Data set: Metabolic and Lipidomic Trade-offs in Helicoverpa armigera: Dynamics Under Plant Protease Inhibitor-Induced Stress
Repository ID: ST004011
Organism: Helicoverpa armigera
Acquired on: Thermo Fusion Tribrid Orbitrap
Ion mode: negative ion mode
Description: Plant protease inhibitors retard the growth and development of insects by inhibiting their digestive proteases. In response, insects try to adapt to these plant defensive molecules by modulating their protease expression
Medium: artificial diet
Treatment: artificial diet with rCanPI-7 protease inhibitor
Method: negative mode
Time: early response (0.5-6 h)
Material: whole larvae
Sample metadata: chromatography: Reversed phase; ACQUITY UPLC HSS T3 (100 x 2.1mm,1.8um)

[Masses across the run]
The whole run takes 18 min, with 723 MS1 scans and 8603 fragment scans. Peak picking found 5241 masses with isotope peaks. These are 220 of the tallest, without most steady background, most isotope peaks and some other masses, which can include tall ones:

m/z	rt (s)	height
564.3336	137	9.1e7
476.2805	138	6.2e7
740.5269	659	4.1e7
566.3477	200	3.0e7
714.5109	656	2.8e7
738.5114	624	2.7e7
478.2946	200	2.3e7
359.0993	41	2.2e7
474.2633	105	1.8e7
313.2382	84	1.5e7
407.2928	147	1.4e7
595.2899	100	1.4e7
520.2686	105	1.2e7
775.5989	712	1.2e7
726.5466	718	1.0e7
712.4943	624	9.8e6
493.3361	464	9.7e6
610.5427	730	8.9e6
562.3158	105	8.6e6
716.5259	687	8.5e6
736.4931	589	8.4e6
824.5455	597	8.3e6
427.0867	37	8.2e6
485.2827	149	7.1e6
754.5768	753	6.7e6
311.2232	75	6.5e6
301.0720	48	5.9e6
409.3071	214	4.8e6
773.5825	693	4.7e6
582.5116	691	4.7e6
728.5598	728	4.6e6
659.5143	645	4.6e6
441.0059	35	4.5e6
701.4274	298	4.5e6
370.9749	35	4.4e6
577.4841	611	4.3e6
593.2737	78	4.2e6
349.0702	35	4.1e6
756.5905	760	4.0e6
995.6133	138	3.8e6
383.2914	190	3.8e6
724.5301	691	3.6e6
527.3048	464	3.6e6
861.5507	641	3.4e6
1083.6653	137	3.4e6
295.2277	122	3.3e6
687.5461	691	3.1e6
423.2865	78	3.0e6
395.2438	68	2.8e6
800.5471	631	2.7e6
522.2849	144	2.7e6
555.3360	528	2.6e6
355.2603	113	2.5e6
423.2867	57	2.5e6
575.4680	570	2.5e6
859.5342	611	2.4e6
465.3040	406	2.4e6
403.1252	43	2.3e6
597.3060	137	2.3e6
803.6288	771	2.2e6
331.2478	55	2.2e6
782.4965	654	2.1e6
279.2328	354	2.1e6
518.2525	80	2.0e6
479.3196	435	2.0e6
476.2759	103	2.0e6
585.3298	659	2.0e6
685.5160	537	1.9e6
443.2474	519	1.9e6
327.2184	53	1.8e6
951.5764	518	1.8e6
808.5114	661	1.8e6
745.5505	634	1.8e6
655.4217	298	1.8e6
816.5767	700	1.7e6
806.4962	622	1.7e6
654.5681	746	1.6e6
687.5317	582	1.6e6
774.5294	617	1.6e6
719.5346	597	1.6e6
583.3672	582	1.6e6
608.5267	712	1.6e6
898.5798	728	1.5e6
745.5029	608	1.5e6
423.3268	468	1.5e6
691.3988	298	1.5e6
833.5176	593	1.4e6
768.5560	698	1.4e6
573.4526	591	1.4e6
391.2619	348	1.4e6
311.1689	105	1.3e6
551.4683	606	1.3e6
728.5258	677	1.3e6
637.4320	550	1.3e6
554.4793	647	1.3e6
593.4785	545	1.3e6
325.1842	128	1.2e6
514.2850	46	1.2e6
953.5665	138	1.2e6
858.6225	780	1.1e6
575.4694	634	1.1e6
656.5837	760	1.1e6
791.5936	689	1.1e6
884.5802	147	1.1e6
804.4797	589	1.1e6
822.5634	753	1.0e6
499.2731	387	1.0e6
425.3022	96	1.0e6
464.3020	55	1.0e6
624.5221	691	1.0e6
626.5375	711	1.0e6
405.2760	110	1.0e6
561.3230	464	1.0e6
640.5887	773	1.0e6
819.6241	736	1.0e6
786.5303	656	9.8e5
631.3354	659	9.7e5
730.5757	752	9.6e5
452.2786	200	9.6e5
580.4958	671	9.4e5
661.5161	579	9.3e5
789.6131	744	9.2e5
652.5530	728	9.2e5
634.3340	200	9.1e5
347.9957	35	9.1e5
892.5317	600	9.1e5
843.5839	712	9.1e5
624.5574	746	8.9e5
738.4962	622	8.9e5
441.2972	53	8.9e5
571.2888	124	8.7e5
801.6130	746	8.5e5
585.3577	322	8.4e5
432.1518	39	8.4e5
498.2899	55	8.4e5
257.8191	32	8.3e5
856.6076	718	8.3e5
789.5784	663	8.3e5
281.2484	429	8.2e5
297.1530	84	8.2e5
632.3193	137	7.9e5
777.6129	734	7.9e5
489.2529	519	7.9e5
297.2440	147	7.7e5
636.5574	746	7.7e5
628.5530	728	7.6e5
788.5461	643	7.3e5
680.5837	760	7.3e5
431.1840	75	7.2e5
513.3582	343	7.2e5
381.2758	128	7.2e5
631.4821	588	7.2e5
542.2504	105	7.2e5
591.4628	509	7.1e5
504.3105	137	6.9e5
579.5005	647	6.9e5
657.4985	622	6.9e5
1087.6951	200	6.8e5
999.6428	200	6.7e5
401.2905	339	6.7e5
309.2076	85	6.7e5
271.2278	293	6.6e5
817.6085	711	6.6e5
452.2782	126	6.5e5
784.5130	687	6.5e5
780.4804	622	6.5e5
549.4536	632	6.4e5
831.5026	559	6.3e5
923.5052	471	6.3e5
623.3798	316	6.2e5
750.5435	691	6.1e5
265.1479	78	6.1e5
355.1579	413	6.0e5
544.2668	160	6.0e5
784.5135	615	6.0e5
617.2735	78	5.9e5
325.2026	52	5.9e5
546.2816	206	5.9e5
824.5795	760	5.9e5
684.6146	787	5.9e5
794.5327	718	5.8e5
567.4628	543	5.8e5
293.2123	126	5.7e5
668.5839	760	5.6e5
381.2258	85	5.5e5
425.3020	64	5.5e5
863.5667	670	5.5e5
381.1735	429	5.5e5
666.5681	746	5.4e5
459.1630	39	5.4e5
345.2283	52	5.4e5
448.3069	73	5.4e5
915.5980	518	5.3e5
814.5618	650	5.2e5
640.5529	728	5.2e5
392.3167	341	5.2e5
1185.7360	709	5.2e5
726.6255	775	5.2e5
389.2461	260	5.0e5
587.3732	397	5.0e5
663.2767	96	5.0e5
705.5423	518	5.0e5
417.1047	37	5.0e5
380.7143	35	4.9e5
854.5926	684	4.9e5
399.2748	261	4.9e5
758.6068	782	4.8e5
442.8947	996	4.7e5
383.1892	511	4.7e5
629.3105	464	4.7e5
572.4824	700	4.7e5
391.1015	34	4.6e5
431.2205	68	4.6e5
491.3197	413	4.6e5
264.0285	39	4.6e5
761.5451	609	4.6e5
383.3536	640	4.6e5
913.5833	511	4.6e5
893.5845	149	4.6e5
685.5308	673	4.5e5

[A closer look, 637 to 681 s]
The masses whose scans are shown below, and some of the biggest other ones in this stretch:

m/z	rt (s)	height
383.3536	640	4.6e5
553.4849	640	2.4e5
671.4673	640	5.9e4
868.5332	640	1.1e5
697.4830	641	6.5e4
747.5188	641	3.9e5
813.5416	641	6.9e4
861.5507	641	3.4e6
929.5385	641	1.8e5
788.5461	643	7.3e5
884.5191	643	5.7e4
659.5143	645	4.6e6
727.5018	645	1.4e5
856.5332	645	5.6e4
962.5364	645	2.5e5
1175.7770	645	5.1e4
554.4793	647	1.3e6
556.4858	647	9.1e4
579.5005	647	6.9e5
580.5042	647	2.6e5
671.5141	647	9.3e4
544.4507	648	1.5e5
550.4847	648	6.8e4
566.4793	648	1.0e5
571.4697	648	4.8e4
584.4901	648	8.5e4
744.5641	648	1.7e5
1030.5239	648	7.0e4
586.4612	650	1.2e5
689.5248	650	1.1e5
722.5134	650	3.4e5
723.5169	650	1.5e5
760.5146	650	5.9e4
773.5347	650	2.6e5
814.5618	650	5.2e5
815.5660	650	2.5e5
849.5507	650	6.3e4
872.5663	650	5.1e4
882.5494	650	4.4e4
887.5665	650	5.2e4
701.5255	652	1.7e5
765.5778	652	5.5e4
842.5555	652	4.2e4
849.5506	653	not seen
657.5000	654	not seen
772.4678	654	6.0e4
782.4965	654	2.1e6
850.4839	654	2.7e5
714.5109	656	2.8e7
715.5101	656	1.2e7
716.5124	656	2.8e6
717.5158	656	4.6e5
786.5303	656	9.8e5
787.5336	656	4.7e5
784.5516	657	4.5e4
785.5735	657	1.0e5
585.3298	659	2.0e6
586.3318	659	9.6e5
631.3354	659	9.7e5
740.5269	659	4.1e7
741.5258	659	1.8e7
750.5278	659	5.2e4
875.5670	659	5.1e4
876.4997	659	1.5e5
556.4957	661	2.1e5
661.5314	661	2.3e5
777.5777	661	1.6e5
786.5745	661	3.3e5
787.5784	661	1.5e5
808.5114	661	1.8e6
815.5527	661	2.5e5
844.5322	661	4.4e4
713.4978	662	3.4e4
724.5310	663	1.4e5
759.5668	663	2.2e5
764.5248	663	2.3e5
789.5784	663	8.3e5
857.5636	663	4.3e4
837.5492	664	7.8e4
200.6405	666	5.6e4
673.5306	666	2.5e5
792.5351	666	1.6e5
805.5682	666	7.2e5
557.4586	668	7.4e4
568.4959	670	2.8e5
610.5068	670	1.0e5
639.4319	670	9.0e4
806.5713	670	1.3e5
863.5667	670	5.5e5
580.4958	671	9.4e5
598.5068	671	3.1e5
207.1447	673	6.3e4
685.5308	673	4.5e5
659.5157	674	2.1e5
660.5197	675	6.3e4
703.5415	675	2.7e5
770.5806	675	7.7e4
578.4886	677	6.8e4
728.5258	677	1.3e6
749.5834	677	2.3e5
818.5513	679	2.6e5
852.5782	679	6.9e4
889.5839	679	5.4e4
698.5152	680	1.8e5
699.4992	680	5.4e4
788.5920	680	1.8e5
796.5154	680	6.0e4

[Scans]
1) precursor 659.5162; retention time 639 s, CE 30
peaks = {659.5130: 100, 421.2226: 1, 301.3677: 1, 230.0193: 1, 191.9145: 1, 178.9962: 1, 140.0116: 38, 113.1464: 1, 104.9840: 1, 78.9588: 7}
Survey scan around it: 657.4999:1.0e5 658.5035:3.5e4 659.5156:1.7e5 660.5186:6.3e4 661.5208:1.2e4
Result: Ion C36H72N2O6P-, likely [M-H]- of C36H73N2O6P; structure open. Likely class: Organic phosphoric acids and derivatives. This scan alone may not settle the call.
Fragment ions:
- 659.5130: C36H72N2O6P- (precursor)
- 140.0116: C2H7NO4P-
- 78.9588: O3P-

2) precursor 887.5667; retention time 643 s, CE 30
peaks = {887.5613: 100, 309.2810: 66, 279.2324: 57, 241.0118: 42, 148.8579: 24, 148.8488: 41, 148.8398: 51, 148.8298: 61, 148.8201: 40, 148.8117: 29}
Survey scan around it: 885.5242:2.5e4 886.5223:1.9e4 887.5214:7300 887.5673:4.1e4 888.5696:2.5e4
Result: Level 3: PI 18:2_20:1 | C47H85O13P | [M-H]-.
Fragment ions:
- 887.5613: C47H84O13P- (precursor)
- 309.2810: C20H37O2-
- 279.2324: C18H31O2-
- 241.0118: C6H10O8P-

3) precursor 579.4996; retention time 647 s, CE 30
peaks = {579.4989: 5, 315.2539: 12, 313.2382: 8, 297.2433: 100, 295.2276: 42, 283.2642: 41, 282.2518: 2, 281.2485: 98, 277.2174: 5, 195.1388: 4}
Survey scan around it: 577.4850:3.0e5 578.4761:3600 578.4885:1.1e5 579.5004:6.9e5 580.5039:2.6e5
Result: Best ion formula, uncertain: C36H67O5-. Likely class: Fatty Acyls.
Fragment ions:
- 579.4989: C36H67O5- (precursor)
- 315.2539: C18H35O4-
- 313.2382: C18H33O4-
- 297.2433: C18H33O3-
- 295.2276: C18H31O3-
- 283.2642: C18H35O2-
- 281.2485: C18H33O2-
- 277.2174: C18H29O2-

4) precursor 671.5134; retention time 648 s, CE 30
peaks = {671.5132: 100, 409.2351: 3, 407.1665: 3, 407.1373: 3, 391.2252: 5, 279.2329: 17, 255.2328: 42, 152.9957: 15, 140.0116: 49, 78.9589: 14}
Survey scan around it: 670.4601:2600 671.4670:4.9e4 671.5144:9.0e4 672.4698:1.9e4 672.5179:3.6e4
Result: Ion C37H72N2O6P-, likely [M-H]- of C37H73N2O6P; structure open.
Fragment ions:
- 671.5132: C37H72N2O6P- (precursor)
- 391.2252: C19H36O6P-
- 279.2329: C18H31O2-
- 255.2328: C16H31O2-
- 152.9957: C3H6O5P-
- 140.0116: C2H7NO4P-
- 78.9589: O3P-

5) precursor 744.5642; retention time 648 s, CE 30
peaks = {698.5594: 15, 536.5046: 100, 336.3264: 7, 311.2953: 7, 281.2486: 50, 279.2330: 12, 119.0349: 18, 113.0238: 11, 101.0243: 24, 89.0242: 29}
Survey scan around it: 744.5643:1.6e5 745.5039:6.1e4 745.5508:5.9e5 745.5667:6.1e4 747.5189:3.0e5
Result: The ion is C41H78NO10-. Likely class: Sphingolipids.
Fragment ions:
- 698.5594: C40H76NO8- loss of CH2O2
- 536.5046: C34H66NO3-
- 336.3264: C22H42NO-
- 311.2953: C20H39O2-
- 281.2486: C18H33O2-
- 279.2330: C18H31O2-
- 119.0349: C4H7O4-
- 113.0238: C5H5O3-
- 101.0243: C4H5O3-
- 89.0242: C3H5O3-

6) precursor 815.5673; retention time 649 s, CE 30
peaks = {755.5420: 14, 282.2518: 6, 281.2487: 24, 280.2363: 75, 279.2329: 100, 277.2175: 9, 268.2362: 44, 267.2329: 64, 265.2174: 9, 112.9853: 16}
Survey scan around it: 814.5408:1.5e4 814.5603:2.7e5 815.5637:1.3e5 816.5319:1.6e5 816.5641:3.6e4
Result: Best ion formula, uncertain: C44H81NO10P-.

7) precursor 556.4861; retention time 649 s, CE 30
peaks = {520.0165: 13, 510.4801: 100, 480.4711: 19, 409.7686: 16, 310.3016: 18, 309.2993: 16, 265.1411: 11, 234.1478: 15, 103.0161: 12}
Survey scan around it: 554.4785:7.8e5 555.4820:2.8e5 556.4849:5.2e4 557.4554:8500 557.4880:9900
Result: Best ion formula, uncertain: C33H64NO5-. The selected precursor is its M+2 isotope peak.

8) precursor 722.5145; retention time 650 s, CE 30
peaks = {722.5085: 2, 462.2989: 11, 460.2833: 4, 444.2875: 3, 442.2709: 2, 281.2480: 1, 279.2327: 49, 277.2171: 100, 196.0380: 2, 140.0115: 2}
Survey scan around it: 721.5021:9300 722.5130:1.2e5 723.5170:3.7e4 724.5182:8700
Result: Likely the lipid PE O-36:5 (C41H74NO7P, [M-H]-).
Fragment ions:
- 722.5085: C41H73NO7P- (precursor)
- 462.2989: C23H45NO6P-
- 460.2833: C23H43NO6P-
- 279.2327: C18H31O2-
- 277.2171: C18H29O2-

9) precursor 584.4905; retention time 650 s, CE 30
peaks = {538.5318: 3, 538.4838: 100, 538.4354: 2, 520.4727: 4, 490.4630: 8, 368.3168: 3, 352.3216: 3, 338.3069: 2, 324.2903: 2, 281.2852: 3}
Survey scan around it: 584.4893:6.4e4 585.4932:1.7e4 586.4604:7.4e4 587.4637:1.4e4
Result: The ion is C34H66NO6-.
Fragment ions:
- 538.4838: C33H64NO4- loss of CH2O2
- 490.4630: C32H60NO2- loss of C2H6O4

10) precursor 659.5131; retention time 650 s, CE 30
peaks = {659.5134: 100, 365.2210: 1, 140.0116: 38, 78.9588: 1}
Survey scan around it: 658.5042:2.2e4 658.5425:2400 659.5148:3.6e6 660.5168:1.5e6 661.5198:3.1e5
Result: Likely the lipid PE-Cer 34:1;O2 (C36H73N2O6P, [M-H]-).
Fragment ions:
- 659.5134: C36H72N2O6P- (precursor)
- 140.0116: C2H7NO4P-

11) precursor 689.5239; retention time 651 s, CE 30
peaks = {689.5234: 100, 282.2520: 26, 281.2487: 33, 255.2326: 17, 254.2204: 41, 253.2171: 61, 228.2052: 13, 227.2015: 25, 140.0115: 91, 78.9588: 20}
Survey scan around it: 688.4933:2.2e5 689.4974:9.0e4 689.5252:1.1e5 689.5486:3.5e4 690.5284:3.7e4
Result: Best ion formula, uncertain: C37H74N2O7P-. The spectrum may be mixed.
Fragment ions:
- 689.5234: C37H74N2O7P- (precursor)
- 281.2487: C18H33O2-
- 255.2326: C16H31O2-
- 253.2171: C16H29O2-
- 227.2015: C14H27O2-
- 140.0115: C2H7NO4P-
- 78.9588: O3P-

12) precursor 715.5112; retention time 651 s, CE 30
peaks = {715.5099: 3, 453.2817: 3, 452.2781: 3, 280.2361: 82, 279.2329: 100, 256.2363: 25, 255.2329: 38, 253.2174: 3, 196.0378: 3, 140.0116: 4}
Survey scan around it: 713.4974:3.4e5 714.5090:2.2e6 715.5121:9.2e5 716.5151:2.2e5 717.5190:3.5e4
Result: Likely the lipid PE 34:2 (C39H74NO8P, [M-H]-). The selected precursor is its M+1 isotope peak.

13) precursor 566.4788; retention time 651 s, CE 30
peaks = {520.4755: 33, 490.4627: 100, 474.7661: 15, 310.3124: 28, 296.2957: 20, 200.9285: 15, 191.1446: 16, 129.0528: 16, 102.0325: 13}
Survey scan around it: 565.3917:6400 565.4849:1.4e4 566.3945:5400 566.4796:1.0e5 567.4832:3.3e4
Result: Best ion formula, uncertain: C34H64NO5-.
Fragment ions:
- 520.4755: C33H62NO3- loss of CH2O2
- 490.4627: C32H60NO2- loss of C2H4O3
- 310.3124: C20H40NO-
- 296.2957: C19H38NO-
- 191.1446: C13H19O-

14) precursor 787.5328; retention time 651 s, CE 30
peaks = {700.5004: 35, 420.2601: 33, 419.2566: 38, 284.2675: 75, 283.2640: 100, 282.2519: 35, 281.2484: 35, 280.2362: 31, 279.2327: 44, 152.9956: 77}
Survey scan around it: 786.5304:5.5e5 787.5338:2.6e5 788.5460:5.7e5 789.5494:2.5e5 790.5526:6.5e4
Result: Lipid PS 36:2 (C42H78NO10P, [M-H]-); chains and positions are not fixed. The selected precursor is its M+1 isotope peak.

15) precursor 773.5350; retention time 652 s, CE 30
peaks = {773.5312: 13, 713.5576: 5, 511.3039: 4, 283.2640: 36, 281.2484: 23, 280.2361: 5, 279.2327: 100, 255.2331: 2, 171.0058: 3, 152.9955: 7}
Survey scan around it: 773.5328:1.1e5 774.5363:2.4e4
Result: [M-H]- of PG 36:2, C42H79O10P (rule-based lipid annotation).
Fragment ions:
- 773.5312: C42H78O10P- (precursor)
- 511.3039: C24H48O9P-
- 283.2640: C18H35O2-
- 281.2484: C18H33O2-
- 279.2327: C18H31O2-
- 152.9955: C3H6O5P-

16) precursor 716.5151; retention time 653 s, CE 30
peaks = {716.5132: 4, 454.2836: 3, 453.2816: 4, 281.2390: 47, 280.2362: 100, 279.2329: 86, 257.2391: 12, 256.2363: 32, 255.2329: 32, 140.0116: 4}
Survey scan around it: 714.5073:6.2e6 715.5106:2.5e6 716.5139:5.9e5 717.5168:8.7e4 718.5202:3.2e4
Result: Best ion formula, uncertain: C39H73NO8P-. The selected precursor is its M+2 isotope peak.

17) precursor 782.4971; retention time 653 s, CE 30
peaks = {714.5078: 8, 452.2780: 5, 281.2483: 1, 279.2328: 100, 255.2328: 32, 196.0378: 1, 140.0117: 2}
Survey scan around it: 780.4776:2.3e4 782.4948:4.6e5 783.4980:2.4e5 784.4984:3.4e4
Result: Likely the lipid PE 36:5 (C41H72NO8P, [M+HCOO]-). This ion alone may not settle the call.
Fragment ions:
- 452.2780: C21H43NO7P-
- 279.2328: C18H31O2-
- 255.2328: C16H31O2-

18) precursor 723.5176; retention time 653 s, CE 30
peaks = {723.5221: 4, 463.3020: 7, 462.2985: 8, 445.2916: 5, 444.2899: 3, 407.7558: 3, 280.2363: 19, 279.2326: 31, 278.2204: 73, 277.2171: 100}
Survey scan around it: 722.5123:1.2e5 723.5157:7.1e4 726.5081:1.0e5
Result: Lipid PE O-36:5 (C41H74NO7P, [M-H]-); chains and positions are not fixed. The selected precursor is its M+1 isotope peak.

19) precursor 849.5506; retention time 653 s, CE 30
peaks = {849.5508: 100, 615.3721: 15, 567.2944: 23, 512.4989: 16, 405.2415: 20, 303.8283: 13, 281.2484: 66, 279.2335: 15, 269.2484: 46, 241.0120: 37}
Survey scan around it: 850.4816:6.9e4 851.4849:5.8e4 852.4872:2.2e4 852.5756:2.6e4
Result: PI 17:0_18:1, C44H83O13P, [M-H]-; phosphatidylinositol by its class-specific fragments.
Fragment ions:
- 849.5508: C44H82O13P- (precursor)
- 567.2944: C26H48O11P-
- 281.2484: C18H33O2-
- 279.2335: C18H31O2-
- 269.2484: C17H33O2-
- 241.0120: C6H10O8P-

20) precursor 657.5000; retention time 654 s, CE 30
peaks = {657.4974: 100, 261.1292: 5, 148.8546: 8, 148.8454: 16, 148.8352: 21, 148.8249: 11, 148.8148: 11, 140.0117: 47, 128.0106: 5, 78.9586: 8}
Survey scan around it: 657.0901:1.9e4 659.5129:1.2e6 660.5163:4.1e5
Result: Best ion formula, uncertain: C36H70N2O6P-. This scan alone may not settle the call.

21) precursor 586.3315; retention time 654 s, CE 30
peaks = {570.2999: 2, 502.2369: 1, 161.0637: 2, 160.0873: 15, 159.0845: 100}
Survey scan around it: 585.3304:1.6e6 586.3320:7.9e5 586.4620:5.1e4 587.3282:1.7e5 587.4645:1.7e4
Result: Ranked ion formulas (unconfirmed): C32H48N3O5S-, score 0.13. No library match.

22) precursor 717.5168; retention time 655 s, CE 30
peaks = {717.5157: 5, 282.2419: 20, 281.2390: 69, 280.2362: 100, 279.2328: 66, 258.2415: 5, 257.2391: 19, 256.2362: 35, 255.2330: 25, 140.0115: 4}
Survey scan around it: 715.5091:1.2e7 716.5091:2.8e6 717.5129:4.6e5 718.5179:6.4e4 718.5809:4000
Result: Best ion formula, uncertain: C38H74N2O8P-. This ion alone may not settle the call.
Fragment ions:
- 717.5157: C38H74N2O8P- (precursor)
- 279.2328: C18H31O2-
- 255.2330: C16H31O2-
- 140.0115: C2H7NO4P-

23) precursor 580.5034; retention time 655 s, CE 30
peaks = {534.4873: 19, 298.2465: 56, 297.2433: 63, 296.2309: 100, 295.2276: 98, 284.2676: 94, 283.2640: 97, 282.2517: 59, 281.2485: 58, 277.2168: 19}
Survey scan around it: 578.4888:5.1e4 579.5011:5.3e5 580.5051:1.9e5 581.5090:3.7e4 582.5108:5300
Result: Best ion formula, uncertain: C36H67O5-. The selected precursor is its M+1 isotope peak.

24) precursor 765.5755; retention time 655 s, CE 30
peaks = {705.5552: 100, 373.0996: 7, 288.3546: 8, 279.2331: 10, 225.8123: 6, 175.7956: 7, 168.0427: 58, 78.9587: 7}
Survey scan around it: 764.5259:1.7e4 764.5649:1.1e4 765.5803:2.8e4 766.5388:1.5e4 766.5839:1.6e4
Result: Likely the lipid SM 34:0;O3 (C39H81N2O7P, [M+HCOO]-).
Fragment ions:
- 705.5552: C38H78N2O7P- loss of C2H4O2
- 279.2331: C18H31O2-
- 168.0427: C4H11NO4P-
- 78.9587: O3P-

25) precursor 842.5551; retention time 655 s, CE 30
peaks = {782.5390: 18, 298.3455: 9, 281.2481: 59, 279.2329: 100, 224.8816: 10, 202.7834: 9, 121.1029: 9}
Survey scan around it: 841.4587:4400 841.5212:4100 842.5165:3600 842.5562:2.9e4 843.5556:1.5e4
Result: A weak lead: PC 36:4;O, C44H80NO9P, [M+HCOO]-.
Fragment ions:
- 281.2481: C18H33O2-
- 279.2329: C18H31O2-
- 121.1029: C9H13-

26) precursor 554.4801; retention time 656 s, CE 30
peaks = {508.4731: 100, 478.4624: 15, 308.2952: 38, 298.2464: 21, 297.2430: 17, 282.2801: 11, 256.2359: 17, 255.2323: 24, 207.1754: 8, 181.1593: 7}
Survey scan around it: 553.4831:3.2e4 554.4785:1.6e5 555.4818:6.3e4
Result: The ion is C33H64NO5-.
Fragment ions:
- 508.4731: C32H62NO3- loss of CH2O2
- 478.4624: C31H60NO2- loss of C2H4O3
- 308.2952: C20H38NO-
- 297.2430: C18H33O3-
- 282.2801: C18H36NO-
- 255.2323: C16H31O2-
- 207.1754: C14H23O-
- 181.1593: C12H21O-

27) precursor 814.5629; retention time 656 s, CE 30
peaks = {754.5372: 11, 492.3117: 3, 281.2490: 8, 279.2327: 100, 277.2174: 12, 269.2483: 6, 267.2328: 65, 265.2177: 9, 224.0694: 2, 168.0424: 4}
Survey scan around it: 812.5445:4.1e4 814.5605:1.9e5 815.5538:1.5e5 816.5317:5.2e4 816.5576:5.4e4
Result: Level 3: PC 17:1_18:2 | C43H80NO8P | [M+HCOO]-.
Fragment ions:
- 754.5372: C42H77NO8P- loss of C2H4O2
- 281.2490: C18H33O2-
- 279.2327: C18H31O2-
- 277.2174: C18H29O2-
- 269.2483: C17H33O2-
- 267.2328: C17H31O2-
- 265.2177: C17H29O2-

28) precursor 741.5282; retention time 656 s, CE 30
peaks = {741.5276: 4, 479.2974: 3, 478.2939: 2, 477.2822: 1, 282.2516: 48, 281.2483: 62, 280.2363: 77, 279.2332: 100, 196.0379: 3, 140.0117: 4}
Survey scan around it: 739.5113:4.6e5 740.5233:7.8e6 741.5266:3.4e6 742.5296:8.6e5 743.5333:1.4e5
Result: Lipid PE 36:3 (C41H76NO8P, [M-H]-); chains and positions are not fixed. The selected precursor is its M+1 isotope peak.

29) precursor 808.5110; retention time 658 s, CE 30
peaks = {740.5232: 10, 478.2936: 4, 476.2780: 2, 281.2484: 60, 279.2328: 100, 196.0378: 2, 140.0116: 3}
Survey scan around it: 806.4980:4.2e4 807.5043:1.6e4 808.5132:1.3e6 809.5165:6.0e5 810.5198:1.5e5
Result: Likely the lipid PE 36:3 (C41H76NO8P, [M-H+HCOONa]-). This ion alone may not settle the call.
Fragment ions:
- 281.2484: C18H33O2-
- 279.2328: C18H31O2-

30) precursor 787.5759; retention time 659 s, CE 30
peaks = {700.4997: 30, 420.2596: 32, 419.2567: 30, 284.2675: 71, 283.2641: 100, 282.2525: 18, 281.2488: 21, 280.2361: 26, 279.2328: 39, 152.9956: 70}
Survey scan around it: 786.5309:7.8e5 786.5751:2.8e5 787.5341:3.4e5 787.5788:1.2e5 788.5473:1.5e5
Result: No formula scored well. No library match. The spectrum may be mixed.

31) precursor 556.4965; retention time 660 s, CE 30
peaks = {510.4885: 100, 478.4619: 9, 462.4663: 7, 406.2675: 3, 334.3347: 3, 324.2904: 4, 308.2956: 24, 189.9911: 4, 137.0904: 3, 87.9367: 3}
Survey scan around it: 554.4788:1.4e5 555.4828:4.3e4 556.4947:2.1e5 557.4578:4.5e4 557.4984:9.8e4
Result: The ion is C33H66NO5-. Likely class: Sphingolipids.
Fragment ions:
- 510.4885: C32H64NO3- loss of CH2O2
- 478.4619: C31H60NO2- loss of C2H6O3
- 462.4663: C31H60NO- loss of C2H6O4
- 308.2956: C20H38NO-

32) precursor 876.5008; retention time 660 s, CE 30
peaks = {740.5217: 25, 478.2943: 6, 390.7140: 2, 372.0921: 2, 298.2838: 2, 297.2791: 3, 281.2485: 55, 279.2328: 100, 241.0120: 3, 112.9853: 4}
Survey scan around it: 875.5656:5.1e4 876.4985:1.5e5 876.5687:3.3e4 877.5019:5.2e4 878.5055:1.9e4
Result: Best ion formula, uncertain: C45H76NNaO12P-. This ion alone may not settle the call.
Fragment ions:
- 281.2485: C18H33O2-
- 279.2328: C18H31O2-
- 112.9853: C2H2NaO4-

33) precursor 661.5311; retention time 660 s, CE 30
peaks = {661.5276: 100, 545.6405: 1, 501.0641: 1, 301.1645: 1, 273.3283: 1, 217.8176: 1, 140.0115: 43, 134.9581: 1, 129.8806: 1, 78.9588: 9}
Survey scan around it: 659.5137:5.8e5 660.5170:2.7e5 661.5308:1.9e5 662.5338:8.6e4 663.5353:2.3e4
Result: A weak lead: PE-Cer 34:0;O2, C36H75N2O6P, [M-H]-.
Fragment ions:
- 661.5276: C36H74N2O6P- (precursor)
- 140.0115: C2H7NO4P-
- 78.9588: O3P-

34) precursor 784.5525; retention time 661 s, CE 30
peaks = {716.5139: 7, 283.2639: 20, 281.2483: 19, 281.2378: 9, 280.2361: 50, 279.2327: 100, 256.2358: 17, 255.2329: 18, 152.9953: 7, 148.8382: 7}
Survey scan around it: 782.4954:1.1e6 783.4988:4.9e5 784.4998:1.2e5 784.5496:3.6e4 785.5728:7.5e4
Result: Best ion formula, uncertain: C43H79NO9P-. The spectrum may be mixed.
Fragment ions:
- 283.2639: C18H35O2-
- 281.2483: C18H33O2-
- 279.2327: C18H31O2-
- 255.2329: C16H31O2-
- 152.9953: C3H6O5P-

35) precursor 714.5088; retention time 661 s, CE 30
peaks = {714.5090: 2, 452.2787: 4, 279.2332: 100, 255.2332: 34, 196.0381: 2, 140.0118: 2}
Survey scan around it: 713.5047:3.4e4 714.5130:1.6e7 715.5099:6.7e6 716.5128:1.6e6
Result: The fragments point to phosphatidylethanolamine: PE 16:0_18:2, C39H74NO8P, [M-H]-.
Fragment ions:
- 714.5090: C39H73NO8P- (precursor)
- 279.2332: C18H31O2-
- 255.2332: C16H31O2-

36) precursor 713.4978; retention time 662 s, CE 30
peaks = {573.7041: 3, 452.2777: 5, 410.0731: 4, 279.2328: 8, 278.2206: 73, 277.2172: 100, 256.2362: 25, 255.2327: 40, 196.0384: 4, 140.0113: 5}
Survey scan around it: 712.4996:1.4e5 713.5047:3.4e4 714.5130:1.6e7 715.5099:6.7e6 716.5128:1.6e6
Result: Likely the lipid PE 34:3 (C39H72NO8P, [M-H]-). The selected precursor is its M+1 isotope peak.

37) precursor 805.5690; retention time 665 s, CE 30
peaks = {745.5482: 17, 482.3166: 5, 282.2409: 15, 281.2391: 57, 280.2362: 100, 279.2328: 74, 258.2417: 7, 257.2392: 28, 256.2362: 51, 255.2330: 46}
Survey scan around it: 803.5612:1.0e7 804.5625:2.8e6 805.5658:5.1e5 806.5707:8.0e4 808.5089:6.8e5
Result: Best ion formula, uncertain: C42H82N2O10P-. This ion alone may not settle the call.
Fragment ions:
- 745.5482: C40H78N2O8P- loss of C2H4O2
- 279.2328: C18H31O2-
- 255.2330: C16H31O2-

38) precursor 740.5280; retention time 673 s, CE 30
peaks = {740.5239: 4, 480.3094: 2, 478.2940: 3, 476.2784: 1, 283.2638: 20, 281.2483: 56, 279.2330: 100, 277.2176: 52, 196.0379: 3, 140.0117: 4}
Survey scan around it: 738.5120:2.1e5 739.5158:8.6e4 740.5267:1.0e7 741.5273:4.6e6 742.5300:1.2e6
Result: This mass peaks at the same time as that of scan 29, and the two masses fit one molecule, C41H76NO8P, as [M-H+HCOONa]- there and [M-H]- here. Level 3: PE 36:3 | C41H76NO8P | [M-H]-. Sum composition; the individual chains are not resolved.
Fragment ions:
- 740.5239: C41H75NO8P- (precursor)
- 283.2638: C18H35O2-
- 281.2483: C18H33O2-
- 279.2330: C18H31O2-
- 277.2176: C18H29O2-
- 140.0117: C2H7NO4P-

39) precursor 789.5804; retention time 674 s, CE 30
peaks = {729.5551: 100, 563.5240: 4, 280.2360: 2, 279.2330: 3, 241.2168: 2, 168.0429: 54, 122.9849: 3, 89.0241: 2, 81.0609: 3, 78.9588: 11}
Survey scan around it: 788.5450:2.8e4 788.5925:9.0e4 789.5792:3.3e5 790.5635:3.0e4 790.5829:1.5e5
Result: Likely the lipid SM 36:2;O3 (C41H81N2O7P, [M+HCOO]-).
Fragment ions:
- 729.5551: C40H78N2O7P- loss of C2H4O2
- 168.0429: C4H11NO4P-
- 78.9588: O3P-

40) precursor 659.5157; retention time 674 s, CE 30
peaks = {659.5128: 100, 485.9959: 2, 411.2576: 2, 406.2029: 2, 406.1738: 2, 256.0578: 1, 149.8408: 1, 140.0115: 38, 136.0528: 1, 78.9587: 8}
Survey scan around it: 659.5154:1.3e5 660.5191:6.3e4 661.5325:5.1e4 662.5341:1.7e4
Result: Ion C36H72N2O6P-, likely [M-H]- of C36H73N2O6P; structure open.
Fragment ions:
- 659.5128: C36H72N2O6P- (precursor)
- 140.0115: C2H7NO4P-
- 78.9587: O3P-

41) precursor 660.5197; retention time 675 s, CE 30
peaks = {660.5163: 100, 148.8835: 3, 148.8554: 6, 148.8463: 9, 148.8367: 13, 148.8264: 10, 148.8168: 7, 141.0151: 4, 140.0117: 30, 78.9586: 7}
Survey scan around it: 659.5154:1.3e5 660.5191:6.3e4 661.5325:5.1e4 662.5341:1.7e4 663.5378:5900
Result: Likely inorganic or metal-containing ion.

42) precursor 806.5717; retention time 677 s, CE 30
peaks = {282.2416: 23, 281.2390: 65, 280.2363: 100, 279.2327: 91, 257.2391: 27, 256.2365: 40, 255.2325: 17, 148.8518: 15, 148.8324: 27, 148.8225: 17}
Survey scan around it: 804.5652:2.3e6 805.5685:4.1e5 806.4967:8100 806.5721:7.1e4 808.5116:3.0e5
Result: The ion is C46H81NO8P-. This ion alone may not settle the call.

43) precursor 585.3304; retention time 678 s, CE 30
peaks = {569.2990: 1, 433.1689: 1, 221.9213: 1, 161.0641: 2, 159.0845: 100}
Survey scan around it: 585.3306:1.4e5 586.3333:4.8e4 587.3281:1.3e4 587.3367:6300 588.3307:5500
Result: Ranked ion formulas (unconfirmed): C27H53O11S-, score 0.29; C32H49N4O2S2-, score 0.12. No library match.

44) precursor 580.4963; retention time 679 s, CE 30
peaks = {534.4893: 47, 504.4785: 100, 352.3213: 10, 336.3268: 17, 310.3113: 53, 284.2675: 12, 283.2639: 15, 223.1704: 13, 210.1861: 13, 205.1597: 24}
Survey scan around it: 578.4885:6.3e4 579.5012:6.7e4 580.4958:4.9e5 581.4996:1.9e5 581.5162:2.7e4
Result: Best ion formula, uncertain: C35H66NO5-. Likely class: Fatty Acyls.
Fragment ions:
- 534.4893: C34H64NO3- loss of CH2O2
- 504.4785: C33H62NO2- loss of C2H4O3
- 352.3213: C22H42NO2-
- 336.3268: C22H42NO-
- 310.3113: C20H40NO-
- 283.2639: C18H35O2-
- 223.1704: C14H23O2-
- 210.1861: C13H24NO-
- 205.1597: C14H21O-

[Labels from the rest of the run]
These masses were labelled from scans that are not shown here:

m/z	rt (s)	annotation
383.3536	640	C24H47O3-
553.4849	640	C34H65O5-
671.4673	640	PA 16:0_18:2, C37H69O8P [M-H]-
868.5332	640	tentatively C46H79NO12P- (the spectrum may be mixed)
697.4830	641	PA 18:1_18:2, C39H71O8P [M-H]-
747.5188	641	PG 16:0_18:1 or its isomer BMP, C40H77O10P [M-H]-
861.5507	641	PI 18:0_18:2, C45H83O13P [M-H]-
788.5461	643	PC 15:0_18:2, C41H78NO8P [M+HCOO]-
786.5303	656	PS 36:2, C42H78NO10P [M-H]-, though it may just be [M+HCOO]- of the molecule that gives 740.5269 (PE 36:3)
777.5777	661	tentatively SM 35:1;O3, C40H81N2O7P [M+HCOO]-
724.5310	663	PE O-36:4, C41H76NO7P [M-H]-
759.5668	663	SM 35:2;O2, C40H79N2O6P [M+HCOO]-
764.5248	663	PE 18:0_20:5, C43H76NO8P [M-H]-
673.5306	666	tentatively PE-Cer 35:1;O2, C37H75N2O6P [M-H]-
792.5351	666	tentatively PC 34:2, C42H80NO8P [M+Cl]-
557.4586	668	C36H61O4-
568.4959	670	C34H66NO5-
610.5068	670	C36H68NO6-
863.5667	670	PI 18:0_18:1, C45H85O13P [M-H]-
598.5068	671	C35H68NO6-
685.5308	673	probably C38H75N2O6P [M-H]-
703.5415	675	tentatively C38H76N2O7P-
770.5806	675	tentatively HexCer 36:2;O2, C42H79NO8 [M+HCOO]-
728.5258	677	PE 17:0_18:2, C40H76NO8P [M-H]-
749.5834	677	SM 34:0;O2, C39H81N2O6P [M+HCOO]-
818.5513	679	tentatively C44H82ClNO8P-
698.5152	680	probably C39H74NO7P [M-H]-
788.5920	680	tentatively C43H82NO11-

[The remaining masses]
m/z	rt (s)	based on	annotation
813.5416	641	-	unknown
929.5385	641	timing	probably [M-H+HCOONa]- of the molecule that gives 861.5507 (PI 18:0_18:2)
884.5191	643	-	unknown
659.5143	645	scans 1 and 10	likely PE-Cer 34:1;O2, C36H73N2O6P [M-H]-
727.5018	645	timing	probably [M-H+HCOONa]- of the molecule that gives 659.5143 (likely PE-Cer 34:1;O2)
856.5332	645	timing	probably [M+HCOO+HCOONa]- of the molecule that gives 788.5461 (PC 15:0_18:2)
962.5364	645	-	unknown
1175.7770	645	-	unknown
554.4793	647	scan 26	C33H64NO5-
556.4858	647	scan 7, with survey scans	probably an isotope peak of 553.4849
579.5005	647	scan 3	tentatively C36H67O5-
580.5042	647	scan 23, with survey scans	probably an isotope peak of 579.5005
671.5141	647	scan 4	probably C37H73N2O6P [M-H]-
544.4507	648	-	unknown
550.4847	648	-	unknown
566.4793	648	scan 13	tentatively C34H64NO5-
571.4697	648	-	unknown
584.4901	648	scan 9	C34H66NO6-
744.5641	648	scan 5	C41H78NO10-
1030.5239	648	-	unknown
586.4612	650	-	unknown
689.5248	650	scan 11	tentatively C37H74N2O7P- (the spectrum may be mixed)
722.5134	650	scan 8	likely PE O-36:5, C41H74NO7P [M-H]-
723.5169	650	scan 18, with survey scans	probably an isotope peak of 722.5134
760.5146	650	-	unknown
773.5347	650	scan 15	PG 36:2 or its isomer BMP, C42H79O10P [M-H]-
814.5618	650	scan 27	PC 17:1_18:2, C43H80NO8P [M+HCOO]-
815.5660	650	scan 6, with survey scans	probably an isotope peak of 814.5618
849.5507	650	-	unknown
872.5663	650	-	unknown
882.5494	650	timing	probably [M+HCOO+HCOONa]- of the molecule that gives 814.5618 (PC 17:1_18:2)
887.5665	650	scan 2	PI 18:2_20:1, C47H85O13P [M-H]-
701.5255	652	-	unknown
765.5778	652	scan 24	likely SM 34:0;O3, C39H81N2O7P [M+HCOO]-
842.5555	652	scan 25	tentatively PC 36:4;O, C44H80NO9P [M+HCOO]-
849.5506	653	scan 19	PI 17:0_18:1, C44H83O13P [M-H]- (not in the survey scan, so doubtful)
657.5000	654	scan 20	tentatively C36H70N2O6P- (not in the survey scan, so doubtful)
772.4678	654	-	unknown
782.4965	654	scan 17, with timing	likely PE 36:5, C41H72NO8P [M+HCOO]-, though it may just be [M-H+HCOONa]- of the molecule that gives 714.5109 (PE 16:0_18:2)
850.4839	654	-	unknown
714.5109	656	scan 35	PE 16:0_18:2, C39H74NO8P [M-H]-
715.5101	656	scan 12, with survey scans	probably an isotope peak of 714.5109
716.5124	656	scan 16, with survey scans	probably an isotope peak of 714.5109
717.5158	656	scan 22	tentatively C38H74N2O8P-
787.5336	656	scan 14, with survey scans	probably an isotope peak of 786.5303
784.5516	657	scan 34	tentatively C43H79NO9P- (the spectrum may be mixed)
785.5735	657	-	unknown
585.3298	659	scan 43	unknown
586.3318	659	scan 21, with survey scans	probably an isotope peak of 585.3298
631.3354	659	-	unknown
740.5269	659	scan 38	PE 36:3, C41H76NO8P [M-H]-
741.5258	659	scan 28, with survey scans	probably an isotope peak of 740.5269
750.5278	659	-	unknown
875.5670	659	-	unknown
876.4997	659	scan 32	tentatively C45H76NNaO12P-
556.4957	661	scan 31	C33H66NO5-
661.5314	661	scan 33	tentatively PE-Cer 34:0;O2, C36H75N2O6P [M-H]-
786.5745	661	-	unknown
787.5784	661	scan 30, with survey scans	probably an isotope peak of 786.5745
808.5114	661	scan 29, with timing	probably [M-H+HCOONa]- of the molecule that gives 740.5269 (PE 36:3)
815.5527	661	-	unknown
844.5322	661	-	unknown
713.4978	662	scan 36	perhaps an isotope peak of C39H71NO8P-
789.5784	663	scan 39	likely SM 36:2;O3, C41H81N2O7P [M+HCOO]-
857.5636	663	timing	probably [M+HCOO+HCOONa]- of the molecule that gives 789.5784 (likely SM 36:2;O3)
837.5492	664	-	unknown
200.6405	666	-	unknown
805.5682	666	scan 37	tentatively C42H82N2O10P-
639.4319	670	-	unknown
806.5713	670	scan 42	probably C46H81NO8P-
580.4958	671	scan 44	tentatively C35H66NO5-
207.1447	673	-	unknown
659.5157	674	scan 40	probably C36H73N2O6P [M-H]-
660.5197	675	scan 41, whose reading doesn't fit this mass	unknown
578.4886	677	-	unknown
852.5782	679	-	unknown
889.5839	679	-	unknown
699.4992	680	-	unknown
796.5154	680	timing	probably [M-H+HCOONa]- of the molecule that gives 728.5258 (PE 17:0_18:2)

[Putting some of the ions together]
- At 641 s, 2 masses probably come from one molecule, PI 18:0_18:2 (C45H83O13P): 861.5507 [M-H]- and 929.5385 [M-H+HCOONa]-.
- At 643 s, 2 masses probably come from one molecule, PC 15:0_18:2 (C41H78NO8P): 788.5461 [M+HCOO]- and 856.5332 [M+HCOO+HCOONa]-.
- At 645 s, 2 masses probably come from one molecule, likely PE-Cer 34:1;O2 (C36H73N2O6P): 659.5143 [M-H]- and 727.5018 [M-H+HCOONa]-.
- At 650 s, 2 masses probably come from one molecule, PC 17:1_18:2 (C43H80NO8P): 814.5618 [M+HCOO]- and 882.5494 [M+HCOO+HCOONa]-.
- At 659 s, 2 masses probably come from one molecule, PE 36:3 (C41H76NO8P): 740.5269 [M-H]- and 808.5114 [M-H+HCOONa]-.
- At 663 s, 2 masses probably come from one molecule, likely SM 36:2;O3 (C41H81N2O7P): 789.5784 [M+HCOO]- and 857.5636 [M+HCOO+HCOONa]-.
- At 677 s, 2 masses probably come from one molecule, PE 17:0_18:2 (C40H76NO8P): 728.5258 [M-H]- and 796.5154 [M-H+HCOONa]-.